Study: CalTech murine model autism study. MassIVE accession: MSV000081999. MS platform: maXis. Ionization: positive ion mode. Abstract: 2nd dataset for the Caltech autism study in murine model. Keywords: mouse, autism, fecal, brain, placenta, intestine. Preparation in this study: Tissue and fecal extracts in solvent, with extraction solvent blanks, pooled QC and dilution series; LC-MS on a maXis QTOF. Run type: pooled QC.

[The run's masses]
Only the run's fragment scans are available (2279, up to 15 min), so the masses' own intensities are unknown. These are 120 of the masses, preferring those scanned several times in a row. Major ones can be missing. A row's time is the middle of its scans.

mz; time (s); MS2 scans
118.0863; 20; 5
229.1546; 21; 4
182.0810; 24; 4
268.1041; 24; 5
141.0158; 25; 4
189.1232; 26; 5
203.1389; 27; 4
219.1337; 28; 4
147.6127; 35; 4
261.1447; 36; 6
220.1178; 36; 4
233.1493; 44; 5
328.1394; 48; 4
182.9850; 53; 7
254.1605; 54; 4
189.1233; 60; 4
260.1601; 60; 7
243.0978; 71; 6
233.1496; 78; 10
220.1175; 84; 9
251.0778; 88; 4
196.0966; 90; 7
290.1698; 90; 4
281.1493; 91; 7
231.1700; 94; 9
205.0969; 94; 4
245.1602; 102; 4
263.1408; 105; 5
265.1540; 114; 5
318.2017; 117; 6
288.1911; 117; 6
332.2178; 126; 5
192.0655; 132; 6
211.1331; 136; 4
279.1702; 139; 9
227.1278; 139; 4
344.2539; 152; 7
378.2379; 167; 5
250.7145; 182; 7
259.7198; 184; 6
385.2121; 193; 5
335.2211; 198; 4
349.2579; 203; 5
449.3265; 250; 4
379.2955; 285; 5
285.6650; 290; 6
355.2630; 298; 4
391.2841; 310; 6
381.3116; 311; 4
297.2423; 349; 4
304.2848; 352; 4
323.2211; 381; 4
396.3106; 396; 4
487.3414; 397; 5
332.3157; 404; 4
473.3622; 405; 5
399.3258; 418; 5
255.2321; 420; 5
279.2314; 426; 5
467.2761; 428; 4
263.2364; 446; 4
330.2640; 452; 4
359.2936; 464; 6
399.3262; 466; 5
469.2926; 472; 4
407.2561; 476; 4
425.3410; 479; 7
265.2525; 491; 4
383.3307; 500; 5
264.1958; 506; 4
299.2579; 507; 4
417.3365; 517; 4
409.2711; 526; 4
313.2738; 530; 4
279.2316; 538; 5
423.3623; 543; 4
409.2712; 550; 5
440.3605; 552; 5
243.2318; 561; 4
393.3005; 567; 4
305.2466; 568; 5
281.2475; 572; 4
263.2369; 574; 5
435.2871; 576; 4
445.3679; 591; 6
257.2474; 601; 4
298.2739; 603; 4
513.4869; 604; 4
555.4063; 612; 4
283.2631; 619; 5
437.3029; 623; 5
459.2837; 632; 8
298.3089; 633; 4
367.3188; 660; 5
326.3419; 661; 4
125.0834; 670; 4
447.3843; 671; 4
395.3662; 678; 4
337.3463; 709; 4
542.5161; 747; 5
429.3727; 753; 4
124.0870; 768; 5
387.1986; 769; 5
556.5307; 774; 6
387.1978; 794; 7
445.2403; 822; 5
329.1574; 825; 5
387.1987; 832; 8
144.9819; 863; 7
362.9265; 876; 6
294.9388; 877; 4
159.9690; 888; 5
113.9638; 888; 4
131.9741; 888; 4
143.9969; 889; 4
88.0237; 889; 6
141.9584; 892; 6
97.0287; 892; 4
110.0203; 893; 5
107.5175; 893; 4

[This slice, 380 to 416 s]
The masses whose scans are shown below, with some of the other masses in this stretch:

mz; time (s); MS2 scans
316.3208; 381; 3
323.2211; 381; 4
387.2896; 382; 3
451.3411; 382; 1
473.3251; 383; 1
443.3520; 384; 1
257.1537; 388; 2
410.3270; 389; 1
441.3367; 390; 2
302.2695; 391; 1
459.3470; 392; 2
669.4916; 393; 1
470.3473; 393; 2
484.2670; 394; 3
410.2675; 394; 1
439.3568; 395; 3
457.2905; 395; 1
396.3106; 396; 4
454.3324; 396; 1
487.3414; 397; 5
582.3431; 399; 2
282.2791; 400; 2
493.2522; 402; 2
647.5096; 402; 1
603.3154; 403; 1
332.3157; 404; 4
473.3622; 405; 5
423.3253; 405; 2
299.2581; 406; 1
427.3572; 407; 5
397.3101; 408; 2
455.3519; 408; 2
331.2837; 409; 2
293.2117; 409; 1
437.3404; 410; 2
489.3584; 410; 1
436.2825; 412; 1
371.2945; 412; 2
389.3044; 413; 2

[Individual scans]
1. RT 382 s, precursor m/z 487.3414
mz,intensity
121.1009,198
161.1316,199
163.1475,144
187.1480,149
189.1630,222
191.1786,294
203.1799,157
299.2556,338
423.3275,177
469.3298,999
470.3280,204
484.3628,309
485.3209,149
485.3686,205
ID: Ion C30H47O5+, likely [M+H]+ of C30H46O5; structure open. Likely class: Prenol lipids.
Annotated peaks:
  121.1009 C9H13+
  161.1316 C12H17+
  163.1475 C12H19+
  187.1480 C14H19+
  189.1630 C14H21+
  191.1786 C14H23+
  203.1799 C15H23+
  423.3275 C29H43O2+ (CH2O2 + H2O lost)
  469.3298 C30H45O4+ (H2O lost)
Candidates for C30H46O5 [M+H]+, with the chance of each:
  CC1(C(=O)O)CCC2(C(=O)O)CCC3(C)C(=CCC4C5(C)CCC(O)C(C)(C)C5CCC43C)C2C1 0.19
  not listed 0.81

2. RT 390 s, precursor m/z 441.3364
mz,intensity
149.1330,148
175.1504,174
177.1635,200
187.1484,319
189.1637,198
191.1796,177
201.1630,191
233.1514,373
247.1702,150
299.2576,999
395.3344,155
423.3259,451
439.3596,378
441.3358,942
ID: The ion is C29H45O3+.
Annotated peaks:
  149.1330 C11H17+
  177.1635 C13H21+
  187.1484 C14H19+
  189.1637 C14H21+
  191.1796 C14H23+
  201.1630 C15H21+
  247.1702 C16H23O2+
  299.2576 C18H35O3+
  423.3259 C29H43O2+ (H2O lost)
  441.3358 precursor

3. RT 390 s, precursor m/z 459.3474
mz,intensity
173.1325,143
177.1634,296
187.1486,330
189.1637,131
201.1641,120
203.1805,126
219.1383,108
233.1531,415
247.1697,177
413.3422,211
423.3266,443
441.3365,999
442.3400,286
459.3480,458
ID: The ion is C29H47O4+. Likely class: Prenol lipids.
Annotated peaks:
  173.1325 C13H17+
  177.1634 C13H21+
  187.1486 C14H19+
  189.1637 C14H21+
  201.1641 C15H21+
  219.1383 C14H19O2+
  233.1531 C15H21O2+
  247.1697 C16H23O2+
  413.3422 C28H45O2+ (CH2O2 lost)
  423.3266 C29H43O2+ (2 H2O lost)
  441.3365 C29H45O3+ (H2O lost)
  459.3480 precursor

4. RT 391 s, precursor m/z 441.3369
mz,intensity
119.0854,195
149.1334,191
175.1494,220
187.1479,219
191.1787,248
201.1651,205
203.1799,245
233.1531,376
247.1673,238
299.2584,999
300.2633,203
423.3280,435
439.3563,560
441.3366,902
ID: The ion is C29H45O3+.
Annotated peaks:
  119.0854 C9H11+
  149.1334 C11H17+
  187.1479 C14H19+
  191.1787 C14H23+
  203.1799 C15H23+
  233.1531 C15H21O2+
  299.2584 C18H35O3+
  441.3366 precursor

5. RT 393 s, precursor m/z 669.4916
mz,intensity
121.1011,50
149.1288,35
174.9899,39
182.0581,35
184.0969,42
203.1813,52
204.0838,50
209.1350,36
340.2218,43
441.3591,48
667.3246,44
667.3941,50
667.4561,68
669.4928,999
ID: Ion formula probably C36H70NaO9+. Another ion of the same compound would help confirm this.

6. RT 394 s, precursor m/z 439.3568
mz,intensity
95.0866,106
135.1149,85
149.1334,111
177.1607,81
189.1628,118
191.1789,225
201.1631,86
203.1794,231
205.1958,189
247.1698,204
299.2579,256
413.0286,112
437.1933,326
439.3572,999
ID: The ion is C30H47O2+. This scan alone may not settle the call.
Annotated peaks:
  149.1334 C11H17+
  191.1789 C14H23+
  201.1631 C15H21+
  203.1794 C15H23+
  205.1958 C15H25+
  247.1698 C16H23O2+
  439.3572 precursor

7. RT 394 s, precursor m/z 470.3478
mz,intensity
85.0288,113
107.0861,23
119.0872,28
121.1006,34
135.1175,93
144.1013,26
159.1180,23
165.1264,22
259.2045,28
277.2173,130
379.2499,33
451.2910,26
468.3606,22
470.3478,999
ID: Lipid: CAR 19:2;O2 (C26H47NO6, [M+H]+). The places of the oxygens and of any double bond are not determined.
Annotated peaks:
  85.0288 C4H5O2+
  107.0861 C8H11+
  121.1006 C9H13+
  135.1175 C10H15+
  144.1013 C7H14NO2+
  165.1264 C11H17O+
  277.2173 C18H29O2+
  470.3478 precursor

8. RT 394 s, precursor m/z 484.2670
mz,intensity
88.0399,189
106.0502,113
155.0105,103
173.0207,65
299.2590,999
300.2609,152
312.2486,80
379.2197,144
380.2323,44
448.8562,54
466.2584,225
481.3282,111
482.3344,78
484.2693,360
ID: A weak lead: LPS 15:0, C21H42NO9P, [M+H]+.
Annotated peaks:
  88.0399 C3H6NO2+
  106.0502 C3H8NO3+
  155.0105 C3H8O5P+
  173.0207 C3H10O6P+
  299.2590 C18H35O3+
  466.2584 C21H41NO8P+ (H2O lost)
  484.2693 precursor

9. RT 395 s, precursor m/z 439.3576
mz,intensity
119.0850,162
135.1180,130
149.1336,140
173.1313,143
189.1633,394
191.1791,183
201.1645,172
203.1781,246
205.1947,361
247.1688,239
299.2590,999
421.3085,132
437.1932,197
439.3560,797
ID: The ion is C30H47O2+. This scan alone may not settle the call.

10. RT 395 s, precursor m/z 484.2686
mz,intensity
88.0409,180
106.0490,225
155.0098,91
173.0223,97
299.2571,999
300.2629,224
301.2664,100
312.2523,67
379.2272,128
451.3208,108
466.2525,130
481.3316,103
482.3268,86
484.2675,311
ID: A weak lead: LPS 15:0, C21H42NO9P, [M+H]+. This scan alone may not settle the call.
Annotated peaks:
  106.0490 C3H8NO3+
  155.0098 C3H8O5P+
  299.2571 C18H35O3+
  312.2523 C18H34NO3+
  484.2675 precursor

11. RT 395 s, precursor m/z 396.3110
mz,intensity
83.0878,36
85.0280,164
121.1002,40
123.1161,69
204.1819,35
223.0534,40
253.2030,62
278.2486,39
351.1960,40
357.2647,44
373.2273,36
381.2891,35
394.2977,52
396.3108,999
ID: The ion is C23H42NO4+.

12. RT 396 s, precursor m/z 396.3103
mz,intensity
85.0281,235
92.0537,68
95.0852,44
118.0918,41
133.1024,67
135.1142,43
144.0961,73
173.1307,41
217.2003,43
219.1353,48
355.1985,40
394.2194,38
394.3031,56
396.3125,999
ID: Ion formula probably C23H42NO4+.

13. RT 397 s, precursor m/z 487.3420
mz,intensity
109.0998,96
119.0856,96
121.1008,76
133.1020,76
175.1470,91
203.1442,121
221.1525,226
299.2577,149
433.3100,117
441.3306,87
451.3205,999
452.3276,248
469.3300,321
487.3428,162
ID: The ion is C30H47O5+.
Annotated peaks:
  119.0856 C9H11+
  121.1008 C9H13+
  133.1020 C10H13+
  299.2577 C18H35O3+
  433.3100 C30H41O2+ (3 H2O lost)
  451.3205 C30H43O3+ (2 H2O lost)
  452.3276 C30H44O3+•
  469.3300 C30H45O4+ (H2O lost)
  487.3428 precursor

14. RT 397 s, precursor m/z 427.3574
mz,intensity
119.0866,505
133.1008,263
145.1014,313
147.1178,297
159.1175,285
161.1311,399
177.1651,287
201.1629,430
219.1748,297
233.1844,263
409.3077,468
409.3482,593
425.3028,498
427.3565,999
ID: Ion formula probably C29H47O2+.

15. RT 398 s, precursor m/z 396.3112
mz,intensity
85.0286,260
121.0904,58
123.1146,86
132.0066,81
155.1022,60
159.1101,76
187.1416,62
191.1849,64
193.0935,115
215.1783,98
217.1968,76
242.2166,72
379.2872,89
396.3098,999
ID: Ion formula probably C23H42NO4+.

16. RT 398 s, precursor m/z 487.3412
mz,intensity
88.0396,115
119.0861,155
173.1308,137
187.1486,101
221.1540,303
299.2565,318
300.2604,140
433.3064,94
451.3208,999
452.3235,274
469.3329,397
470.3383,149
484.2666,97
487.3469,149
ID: Ion C30H47O5+, likely [M+H]+ of C30H46O5; structure open.
Annotated peaks:
  119.0861 C9H11+
  187.1486 C14H19+
  221.1540 C14H21O2+
  451.3208 C30H43O3+ (2 H2O lost)
  469.3329 C30H45O4+ (H2O lost)
  487.3469 precursor

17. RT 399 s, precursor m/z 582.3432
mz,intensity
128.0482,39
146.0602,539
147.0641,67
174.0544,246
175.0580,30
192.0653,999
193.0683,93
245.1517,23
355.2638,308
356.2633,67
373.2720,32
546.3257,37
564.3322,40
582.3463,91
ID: Ion C34H48NO7+, likely [M+H]+ of C34H47NO7; structure open. Likely class: Steroids and steroid derivatives. This scan alone may not settle the call.
Annotated peaks:
  146.0602 C9H8NO+
  174.0544 C10H8NO2+
  192.0653 C10H10NO3+
  355.2638 C24H35O2+
  582.3463 precursor
Candidates for C34H47NO7 [M+H]+, with the chance of each:
  CC(CCC(=O)O)C1CCC2C3C(O)CC4CC(OC(=O)CC5C(=O)Nc6ccccc65)CCC4(C)C3CC(O)C12C (in silico) 0.13
  not listed 0.87

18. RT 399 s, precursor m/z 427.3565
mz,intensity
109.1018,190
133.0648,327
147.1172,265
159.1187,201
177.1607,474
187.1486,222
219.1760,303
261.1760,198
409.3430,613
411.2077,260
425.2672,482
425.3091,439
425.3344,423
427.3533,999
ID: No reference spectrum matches. Formula: undetermined. Small ions: 147.1172 C11H15+, 109.1018 C8H13+.

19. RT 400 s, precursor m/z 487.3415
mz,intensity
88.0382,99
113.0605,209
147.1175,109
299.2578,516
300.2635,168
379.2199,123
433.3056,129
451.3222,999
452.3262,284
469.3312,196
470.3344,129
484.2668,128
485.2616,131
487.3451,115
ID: Ion C30H47O5+, likely [M+H]+ of C30H46O5; structure open.
Annotated peaks:
  113.0605 C6H9O2+
  147.1175 C11H15+
  299.2578 C18H35O3+
  451.3222 C30H43O3+ (2 H2O lost)
  469.3312 C30H45O4+ (H2O lost)
  487.3451 precursor

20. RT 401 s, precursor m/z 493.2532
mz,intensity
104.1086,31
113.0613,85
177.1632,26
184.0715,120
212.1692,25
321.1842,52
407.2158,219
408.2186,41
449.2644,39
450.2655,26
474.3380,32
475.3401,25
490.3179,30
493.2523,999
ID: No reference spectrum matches. Formula: undetermined. Losses from the precursor: CO2 to 449.2644.

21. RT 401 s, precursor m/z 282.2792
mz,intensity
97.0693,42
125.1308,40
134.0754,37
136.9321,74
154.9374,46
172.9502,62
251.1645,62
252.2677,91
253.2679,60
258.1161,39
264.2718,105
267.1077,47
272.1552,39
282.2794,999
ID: Ion formula probably C18H36NO+.

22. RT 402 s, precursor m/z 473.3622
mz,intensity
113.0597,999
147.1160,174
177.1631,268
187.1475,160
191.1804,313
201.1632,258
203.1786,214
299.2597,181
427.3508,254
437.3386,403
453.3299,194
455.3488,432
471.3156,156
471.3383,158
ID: The ion is C30H49O4+.

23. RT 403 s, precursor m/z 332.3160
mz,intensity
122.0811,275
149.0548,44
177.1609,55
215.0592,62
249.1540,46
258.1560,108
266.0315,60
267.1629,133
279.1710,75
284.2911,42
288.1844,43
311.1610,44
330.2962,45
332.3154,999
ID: Ion formula probably C19H42NO3+. This scan alone may not settle the call.

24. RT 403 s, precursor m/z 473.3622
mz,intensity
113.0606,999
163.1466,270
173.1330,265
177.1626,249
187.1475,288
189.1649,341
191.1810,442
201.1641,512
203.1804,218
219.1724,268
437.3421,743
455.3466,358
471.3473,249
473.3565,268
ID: The ion is C30H49O4+.
Annotated peaks:
  113.0606 C6H9O2+
  173.1330 C13H17+
  187.1475 C14H19+
  201.1641 C15H21+
  203.1804 C15H23+
  437.3421 C30H45O2+ (2 H2O lost)
Candidates for C30H48O4 [M+H]+, with the chance of each:
  Echinocystic acid, CC1(C)CCC2(C(=O)O)C(O)CC3(C)C(=CCC4C5(C)CCC(O)C(C)(C)C5CCC43C)C2C1 0.20
  CC1(C(=O)O)CCC2(C)CCC3(C)C(=CC(O)C4C5(C)CCC(O)C(C)(C)C5CCC43C)C2C1 0.07
  Triptotriterpenic acid A, CC1(C(=O)O)CC(O)C2(C)CCC3(C)C(=CCC4C5(C)CCC(O)C(C)(C)C5CCC43C)C2C1 0.07
  Triptotriterpenic acid C, CC1C(C(=O)O)CC(O)C2(C)CCC3(C)C(=CCC4C5(C)CCC(O)C(C)(C)C5CCC43C)C12 0.03
  not listed 0.63

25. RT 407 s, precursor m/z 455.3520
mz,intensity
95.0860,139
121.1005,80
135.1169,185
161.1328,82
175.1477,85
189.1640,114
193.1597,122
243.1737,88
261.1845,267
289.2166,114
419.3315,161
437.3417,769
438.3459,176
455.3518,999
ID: The ion is C30H47O3+. Likely class: Prenol lipids.
Annotated peaks:
  95.0860 C7H11+
  121.1005 C9H13+
  135.1169 C10H15+
  161.1328 C12H17+
  175.1477 C13H19+
  189.1640 C14H21+
  193.1597 C13H21O+
  243.1737 C17H23O+
  261.1845 C17H25O2+
  289.2166 C19H29O2+
  419.3315 C30H43O+ (2 H2O lost)
  437.3417 C30H45O2+ (H2O lost)
  455.3518 precursor

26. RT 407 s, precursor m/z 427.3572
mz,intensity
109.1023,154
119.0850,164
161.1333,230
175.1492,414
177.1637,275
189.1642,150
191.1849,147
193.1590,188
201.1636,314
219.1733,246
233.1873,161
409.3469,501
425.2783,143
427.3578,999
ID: The ion is C29H47O2+.
Annotated peaks:
  119.0850 C9H11+
  161.1333 C12H17+
  177.1637 C13H21+
  189.1642 C14H21+
  193.1590 C13H21O+
  201.1636 C15H21+
  219.1733 C15H23O+
  409.3469 C29H45O+ (H2O lost)
  427.3578 precursor
Candidates for C29H46O2 [M+H]+, with the chance of each:
  CC1(C)CCC2(O)CCC3(C)C(=CCC4C5(C)CCC(=O)C(C)(C)C5CCC43C)C2C1 0.10
  CC(C)=CC(=O)CC(C)C1CCC2C3CC=C4C(C)(C)C(O)CCC4(C)C3CCC12C 0.08
  CC1CCC2(C=O)CCC3(C)C(=CCC4C5(C)CCC(O)C(C)(C)C5CCC43C)C2C1 0.06
  not listed 0.76

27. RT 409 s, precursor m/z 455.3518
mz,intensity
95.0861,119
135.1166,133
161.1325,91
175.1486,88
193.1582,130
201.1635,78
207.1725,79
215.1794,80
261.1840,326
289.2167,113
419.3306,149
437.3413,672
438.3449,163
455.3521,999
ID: The ion is C30H47O3+. Likely class: Prenol lipids.
Annotated peaks:
  95.0861 C7H11+
  135.1166 C10H15+
  161.1325 C12H17+
  175.1486 C13H19+
  193.1582 C13H21O+
  201.1635 C15H21+
  215.1794 C16H23+
  261.1840 C17H25O2+
  289.2167 C19H29O2+
  419.3306 C30H43O+ (2 H2O lost)
  437.3413 C30H45O2+ (H2O lost)
  455.3521 precursor

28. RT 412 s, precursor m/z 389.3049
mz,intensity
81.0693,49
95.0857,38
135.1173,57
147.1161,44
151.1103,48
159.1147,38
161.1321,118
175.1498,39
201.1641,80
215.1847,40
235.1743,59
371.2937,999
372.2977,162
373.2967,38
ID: The ion is C25H41O3+. Likely class: Steroids and steroid derivatives.
Annotated peaks:
  81.0693 C6H9+
  135.1173 C10H15+
  147.1161 C11H15+
  161.1321 C12H17+
  201.1641 C15H21+
  371.2937 C25H39O2+ (H2O lost)

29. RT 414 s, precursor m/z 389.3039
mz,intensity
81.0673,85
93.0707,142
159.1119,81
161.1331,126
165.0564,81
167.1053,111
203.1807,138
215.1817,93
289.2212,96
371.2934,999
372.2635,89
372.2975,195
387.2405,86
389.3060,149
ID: The ion is C25H41O3+.
Annotated peaks:
  93.0707 C7H9+
  161.1331 C12H17+
  371.2934 C25H39O2+ (H2O lost)
  389.3060 precursor

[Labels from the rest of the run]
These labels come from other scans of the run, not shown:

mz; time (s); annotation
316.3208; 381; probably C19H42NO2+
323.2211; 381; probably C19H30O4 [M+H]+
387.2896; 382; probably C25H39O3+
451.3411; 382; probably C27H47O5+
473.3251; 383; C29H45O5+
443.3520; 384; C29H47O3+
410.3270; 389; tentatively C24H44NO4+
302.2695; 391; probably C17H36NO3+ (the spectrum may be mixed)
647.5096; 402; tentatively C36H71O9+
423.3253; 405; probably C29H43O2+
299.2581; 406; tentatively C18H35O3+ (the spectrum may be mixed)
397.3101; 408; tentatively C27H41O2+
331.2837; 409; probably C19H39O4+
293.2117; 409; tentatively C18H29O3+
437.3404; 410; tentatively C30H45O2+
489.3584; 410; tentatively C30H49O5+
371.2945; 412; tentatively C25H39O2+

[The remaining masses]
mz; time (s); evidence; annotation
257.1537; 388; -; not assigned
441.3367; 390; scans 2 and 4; C29H45O3+
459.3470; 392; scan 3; C29H47O4+
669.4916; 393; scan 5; tentatively C36H70NaO9+
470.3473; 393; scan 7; CAR 19:2;O2, C26H47NO6 [M+H]+
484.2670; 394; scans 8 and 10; tentatively LPS 15:0, C21H42NO9P [M+H]+
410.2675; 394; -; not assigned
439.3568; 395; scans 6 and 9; probably C30H47O2+
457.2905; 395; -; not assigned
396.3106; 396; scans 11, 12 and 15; probably C23H42NO4+
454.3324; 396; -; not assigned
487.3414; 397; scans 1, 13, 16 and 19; probably C30H46O5 [M+H]+
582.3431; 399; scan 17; probably C34H47NO7 [M+H]+
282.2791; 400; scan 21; tentatively C18H36NO+
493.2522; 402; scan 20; not assigned
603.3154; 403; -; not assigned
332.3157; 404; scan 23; tentatively C19H42NO3+
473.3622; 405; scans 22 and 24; probably C30H49O4+
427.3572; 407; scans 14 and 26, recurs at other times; tentatively C29H47O2+ (perhaps background, or a peak's tail)
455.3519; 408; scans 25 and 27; C30H47O3+
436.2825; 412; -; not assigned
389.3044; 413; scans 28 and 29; C25H41O3+